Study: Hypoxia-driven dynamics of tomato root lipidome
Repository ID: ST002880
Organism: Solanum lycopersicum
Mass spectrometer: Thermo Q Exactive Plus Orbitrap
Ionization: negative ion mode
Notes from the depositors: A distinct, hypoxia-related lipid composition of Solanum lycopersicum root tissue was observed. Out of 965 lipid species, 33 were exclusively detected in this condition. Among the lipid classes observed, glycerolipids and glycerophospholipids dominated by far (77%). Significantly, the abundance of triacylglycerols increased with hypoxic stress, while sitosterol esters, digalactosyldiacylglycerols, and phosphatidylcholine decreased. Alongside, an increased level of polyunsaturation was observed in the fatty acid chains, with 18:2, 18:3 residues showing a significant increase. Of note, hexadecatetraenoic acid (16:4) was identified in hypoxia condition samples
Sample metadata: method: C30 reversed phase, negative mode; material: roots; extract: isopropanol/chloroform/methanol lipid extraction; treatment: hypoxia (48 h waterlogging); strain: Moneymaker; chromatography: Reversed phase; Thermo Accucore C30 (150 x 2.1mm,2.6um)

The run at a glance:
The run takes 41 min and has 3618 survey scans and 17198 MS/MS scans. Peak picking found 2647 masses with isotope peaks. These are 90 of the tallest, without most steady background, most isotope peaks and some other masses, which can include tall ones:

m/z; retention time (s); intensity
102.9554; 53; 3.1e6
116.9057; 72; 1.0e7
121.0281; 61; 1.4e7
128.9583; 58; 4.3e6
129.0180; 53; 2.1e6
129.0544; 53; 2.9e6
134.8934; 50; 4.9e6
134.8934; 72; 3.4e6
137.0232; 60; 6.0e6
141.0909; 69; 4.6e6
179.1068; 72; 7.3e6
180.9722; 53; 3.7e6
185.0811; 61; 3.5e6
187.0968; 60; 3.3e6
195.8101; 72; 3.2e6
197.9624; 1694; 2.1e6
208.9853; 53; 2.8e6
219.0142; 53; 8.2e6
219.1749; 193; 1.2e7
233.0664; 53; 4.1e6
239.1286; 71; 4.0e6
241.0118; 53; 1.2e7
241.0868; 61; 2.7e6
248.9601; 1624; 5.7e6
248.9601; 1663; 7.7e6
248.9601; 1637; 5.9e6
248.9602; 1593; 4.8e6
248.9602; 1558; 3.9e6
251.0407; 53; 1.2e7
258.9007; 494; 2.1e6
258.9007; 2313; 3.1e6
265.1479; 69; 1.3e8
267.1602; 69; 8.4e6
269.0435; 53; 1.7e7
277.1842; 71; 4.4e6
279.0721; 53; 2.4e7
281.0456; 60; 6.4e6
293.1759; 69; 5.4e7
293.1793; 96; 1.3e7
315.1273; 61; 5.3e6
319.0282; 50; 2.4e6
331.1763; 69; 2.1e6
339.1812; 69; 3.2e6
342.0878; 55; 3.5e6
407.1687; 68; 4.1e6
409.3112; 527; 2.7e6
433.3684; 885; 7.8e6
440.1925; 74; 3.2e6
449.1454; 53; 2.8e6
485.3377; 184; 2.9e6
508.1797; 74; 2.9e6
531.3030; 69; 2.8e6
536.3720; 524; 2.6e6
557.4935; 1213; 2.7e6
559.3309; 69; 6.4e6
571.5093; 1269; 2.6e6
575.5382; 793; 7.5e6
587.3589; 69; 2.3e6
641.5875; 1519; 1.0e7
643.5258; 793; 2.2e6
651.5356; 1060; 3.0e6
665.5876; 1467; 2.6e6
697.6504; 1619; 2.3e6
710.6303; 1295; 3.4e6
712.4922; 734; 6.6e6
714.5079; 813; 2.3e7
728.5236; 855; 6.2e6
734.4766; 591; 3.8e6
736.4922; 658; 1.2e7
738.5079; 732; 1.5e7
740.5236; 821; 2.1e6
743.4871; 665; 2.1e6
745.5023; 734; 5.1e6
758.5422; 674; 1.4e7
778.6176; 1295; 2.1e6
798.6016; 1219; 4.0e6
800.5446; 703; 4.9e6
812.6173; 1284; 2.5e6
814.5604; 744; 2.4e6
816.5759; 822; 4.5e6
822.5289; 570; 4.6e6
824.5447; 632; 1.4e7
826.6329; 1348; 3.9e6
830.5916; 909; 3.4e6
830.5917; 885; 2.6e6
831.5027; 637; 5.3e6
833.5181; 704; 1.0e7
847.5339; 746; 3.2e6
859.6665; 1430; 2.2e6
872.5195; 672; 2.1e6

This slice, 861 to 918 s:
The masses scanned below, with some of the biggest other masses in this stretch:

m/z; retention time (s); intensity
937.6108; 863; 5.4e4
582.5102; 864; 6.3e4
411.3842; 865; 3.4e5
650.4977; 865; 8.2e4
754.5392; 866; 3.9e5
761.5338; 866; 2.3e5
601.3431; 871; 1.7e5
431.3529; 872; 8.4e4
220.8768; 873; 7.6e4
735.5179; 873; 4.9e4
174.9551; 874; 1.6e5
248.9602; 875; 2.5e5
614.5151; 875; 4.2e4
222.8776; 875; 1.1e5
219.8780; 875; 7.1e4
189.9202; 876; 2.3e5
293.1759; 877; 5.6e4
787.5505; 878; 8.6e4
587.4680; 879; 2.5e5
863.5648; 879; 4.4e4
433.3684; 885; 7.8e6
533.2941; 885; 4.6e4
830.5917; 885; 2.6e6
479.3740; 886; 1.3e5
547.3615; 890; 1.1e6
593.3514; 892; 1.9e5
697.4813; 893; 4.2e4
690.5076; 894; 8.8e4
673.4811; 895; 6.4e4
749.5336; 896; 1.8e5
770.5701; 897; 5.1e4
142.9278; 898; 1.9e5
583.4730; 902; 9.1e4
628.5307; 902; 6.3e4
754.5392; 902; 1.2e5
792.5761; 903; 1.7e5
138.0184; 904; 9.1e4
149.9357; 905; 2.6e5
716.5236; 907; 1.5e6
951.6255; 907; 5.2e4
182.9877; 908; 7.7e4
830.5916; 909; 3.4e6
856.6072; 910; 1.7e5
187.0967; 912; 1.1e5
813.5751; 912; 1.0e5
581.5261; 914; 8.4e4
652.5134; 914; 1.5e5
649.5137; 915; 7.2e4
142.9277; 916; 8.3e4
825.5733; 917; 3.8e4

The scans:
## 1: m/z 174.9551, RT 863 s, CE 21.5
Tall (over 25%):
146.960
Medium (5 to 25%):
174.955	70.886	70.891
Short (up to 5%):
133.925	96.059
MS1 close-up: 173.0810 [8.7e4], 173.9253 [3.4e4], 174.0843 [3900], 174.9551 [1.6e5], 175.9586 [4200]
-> Likely inorganic or metal-containing ion. This scan alone may not settle the call. Confidence 0.78.

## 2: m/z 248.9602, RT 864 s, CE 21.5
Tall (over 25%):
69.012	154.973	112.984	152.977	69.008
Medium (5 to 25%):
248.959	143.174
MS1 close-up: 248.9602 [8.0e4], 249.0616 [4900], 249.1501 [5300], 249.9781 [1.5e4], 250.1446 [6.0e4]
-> Likely inorganic or metal-containing ion. This scan alone may not settle the call. Confidence 0.78.

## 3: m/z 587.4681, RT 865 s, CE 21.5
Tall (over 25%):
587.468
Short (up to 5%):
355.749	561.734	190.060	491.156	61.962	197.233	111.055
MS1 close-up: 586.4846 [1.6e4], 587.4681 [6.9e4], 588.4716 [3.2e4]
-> Best ion formula, uncertain: C37H63O5-. This scan alone may not settle the call.

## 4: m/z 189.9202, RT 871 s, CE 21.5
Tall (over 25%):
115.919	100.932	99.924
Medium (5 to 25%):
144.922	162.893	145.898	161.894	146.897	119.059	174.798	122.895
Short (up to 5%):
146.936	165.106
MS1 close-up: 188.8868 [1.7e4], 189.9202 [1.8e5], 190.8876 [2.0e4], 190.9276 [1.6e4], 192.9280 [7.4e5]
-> Likely inorganic or metal-containing ion. Confidence 0.80.

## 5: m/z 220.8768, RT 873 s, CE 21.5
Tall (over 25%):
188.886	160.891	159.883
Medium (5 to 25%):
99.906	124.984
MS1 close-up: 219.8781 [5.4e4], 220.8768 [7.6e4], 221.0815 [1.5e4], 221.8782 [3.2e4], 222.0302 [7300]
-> Likely inorganic or metal-containing ion. Confidence 0.80.

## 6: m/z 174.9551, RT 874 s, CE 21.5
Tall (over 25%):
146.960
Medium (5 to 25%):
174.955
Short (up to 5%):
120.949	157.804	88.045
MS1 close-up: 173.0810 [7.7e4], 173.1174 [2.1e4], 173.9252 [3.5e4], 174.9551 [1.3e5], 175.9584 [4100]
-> Likely inorganic or metal-containing ion. Confidence 0.65.

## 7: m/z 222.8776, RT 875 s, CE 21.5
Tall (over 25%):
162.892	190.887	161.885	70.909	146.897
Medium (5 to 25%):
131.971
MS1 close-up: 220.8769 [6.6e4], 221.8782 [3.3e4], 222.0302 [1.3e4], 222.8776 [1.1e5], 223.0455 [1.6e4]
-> Likely inorganic or metal-containing ion. Confidence 0.80.

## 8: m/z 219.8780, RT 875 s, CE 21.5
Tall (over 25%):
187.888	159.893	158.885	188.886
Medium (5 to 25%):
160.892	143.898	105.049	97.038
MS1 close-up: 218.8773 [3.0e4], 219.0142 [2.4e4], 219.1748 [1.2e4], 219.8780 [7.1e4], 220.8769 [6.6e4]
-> Likely inorganic or metal-containing ion. Confidence 0.80.

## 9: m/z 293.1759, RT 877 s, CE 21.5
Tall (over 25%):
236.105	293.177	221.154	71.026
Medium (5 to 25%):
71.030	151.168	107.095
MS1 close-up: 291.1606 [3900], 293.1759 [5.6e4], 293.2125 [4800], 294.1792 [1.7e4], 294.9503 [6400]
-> C17H25O4-; most likely C17H26O4 as [M-H]-. No structure assigned. Confidence 0.81.
Peak assignments: 293.177 = C17H25O4- precursor; 236.105 = C13H16O4-•; 221.154 = C14H21O2- loss of C3H4O2

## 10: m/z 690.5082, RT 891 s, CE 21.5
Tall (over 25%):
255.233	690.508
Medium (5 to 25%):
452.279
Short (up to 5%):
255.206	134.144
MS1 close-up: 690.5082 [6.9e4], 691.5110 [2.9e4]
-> C37H73NO8P-; most likely C37H74NO8P as [M-H]-. No structure assigned. Confidence 0.99. Class: Glycerophospholipids.
Peak assignments: 690.508 = C37H73NO8P- precursor; 255.233 = C16H31O2-

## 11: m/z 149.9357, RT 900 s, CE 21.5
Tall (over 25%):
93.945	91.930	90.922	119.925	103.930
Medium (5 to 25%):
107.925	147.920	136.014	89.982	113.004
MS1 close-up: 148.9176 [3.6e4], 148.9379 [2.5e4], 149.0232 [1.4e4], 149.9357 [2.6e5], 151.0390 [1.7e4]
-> Likely inorganic or metal-containing ion. Confidence 0.80.

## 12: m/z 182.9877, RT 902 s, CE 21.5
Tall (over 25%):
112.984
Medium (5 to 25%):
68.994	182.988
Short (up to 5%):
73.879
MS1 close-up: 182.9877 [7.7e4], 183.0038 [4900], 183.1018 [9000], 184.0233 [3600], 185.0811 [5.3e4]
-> Likely inorganic or metal-containing ion. This scan alone may not settle the call. Confidence 0.78.

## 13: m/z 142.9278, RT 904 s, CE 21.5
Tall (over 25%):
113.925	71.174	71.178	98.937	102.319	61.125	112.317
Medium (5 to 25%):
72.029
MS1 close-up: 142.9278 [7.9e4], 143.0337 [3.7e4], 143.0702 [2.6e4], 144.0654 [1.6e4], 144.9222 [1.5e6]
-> Likely inorganic or metal-containing ion. This scan alone may not settle the call. Confidence 0.78.

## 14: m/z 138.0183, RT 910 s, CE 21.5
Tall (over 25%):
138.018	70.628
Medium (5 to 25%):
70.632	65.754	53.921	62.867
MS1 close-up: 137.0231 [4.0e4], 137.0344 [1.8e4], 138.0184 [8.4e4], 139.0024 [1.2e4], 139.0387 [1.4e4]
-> Likely inorganic or metal-containing ion. This scan alone may not settle the call. Confidence 0.78.

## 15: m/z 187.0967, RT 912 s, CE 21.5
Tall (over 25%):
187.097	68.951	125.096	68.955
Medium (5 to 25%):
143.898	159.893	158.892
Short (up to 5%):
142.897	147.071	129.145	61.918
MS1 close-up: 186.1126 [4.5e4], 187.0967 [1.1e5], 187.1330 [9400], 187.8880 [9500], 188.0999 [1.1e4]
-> Likely inorganic or metal-containing ion. This scan alone may not settle the call. Confidence 0.78.

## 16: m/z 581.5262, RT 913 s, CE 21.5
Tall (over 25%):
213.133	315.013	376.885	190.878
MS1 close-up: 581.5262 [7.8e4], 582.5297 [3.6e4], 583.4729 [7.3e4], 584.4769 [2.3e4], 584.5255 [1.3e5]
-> Best ion formula, uncertain: C35H69N2O4-. This scan alone may not settle the call. Much of the strong signal is not assigned to this ion.

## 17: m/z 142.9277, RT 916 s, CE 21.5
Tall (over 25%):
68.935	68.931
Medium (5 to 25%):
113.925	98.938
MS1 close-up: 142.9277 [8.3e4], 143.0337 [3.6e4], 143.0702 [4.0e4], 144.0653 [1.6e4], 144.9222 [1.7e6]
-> Likely inorganic or metal-containing ion. Confidence 0.80.

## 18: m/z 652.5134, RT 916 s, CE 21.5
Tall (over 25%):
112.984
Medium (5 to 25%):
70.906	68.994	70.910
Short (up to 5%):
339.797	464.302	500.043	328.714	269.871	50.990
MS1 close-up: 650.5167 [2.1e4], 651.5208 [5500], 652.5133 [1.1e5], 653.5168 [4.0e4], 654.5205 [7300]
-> Likely inorganic or metal-containing ion. Confidence 0.80.

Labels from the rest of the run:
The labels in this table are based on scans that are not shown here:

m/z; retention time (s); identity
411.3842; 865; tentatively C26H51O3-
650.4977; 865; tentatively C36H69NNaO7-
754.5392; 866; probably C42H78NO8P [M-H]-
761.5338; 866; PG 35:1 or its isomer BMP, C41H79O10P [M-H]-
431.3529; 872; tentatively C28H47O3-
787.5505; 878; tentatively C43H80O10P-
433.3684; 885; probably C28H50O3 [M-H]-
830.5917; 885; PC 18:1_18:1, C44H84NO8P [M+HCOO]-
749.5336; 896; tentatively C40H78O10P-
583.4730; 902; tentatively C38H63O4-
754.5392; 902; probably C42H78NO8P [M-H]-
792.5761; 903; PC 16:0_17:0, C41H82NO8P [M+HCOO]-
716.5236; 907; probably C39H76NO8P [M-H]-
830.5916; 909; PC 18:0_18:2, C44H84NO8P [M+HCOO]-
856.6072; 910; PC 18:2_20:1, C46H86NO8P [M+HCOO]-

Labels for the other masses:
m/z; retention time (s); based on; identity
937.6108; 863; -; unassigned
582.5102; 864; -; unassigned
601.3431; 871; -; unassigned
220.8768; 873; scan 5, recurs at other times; probably an inorganic or metal-containing ion (perhaps background, or a peak's tail)
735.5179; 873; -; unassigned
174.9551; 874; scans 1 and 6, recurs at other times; probably an inorganic or metal-containing ion (perhaps background, or a peak's tail)
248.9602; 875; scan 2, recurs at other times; probably an inorganic or metal-containing ion (perhaps background, or a peak's tail)
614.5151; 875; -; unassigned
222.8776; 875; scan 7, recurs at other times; probably an inorganic or metal-containing ion (perhaps background, or a peak's tail)
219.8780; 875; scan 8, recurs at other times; probably an inorganic or metal-containing ion (perhaps background, or a peak's tail)
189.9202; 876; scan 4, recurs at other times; probably an inorganic or metal-containing ion (perhaps background, or a peak's tail)
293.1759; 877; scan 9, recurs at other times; probably C17H26O4 [M-H]- (perhaps background, or a peak's tail)
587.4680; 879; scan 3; tentatively C37H63O5-
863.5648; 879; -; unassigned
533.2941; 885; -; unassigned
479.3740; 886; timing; probably [M+HCOO]- of the molecule that gives 433.3684 (C28H50O3)
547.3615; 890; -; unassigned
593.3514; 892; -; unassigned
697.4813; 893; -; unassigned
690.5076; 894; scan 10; probably C37H74NO8P [M-H]-
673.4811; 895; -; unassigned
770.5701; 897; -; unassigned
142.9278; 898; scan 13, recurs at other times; probably an inorganic or metal-containing ion (perhaps background, or a peak's tail)
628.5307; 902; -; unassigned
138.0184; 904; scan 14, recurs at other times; probably an inorganic or metal-containing ion (perhaps background, or a peak's tail)
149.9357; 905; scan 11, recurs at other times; probably an inorganic or metal-containing ion (perhaps background, or a peak's tail)
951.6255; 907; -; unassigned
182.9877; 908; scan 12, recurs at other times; probably an inorganic or metal-containing ion (perhaps background, or a peak's tail)
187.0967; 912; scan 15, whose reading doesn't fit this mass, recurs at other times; unassigned (perhaps background, or a peak's tail)
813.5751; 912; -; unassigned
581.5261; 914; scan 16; tentatively C35H69N2O4- (the spectrum may be mixed)
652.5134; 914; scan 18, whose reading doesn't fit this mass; unassigned
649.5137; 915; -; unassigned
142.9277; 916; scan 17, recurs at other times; probably an inorganic or metal-containing ion (perhaps background, or a peak's tail)
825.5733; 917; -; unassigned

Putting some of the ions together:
- At 885 s, 2 masses probably come from one molecule, C28H50O3: 433.3684 [M-H]- and 479.3740 [M+HCOO]-.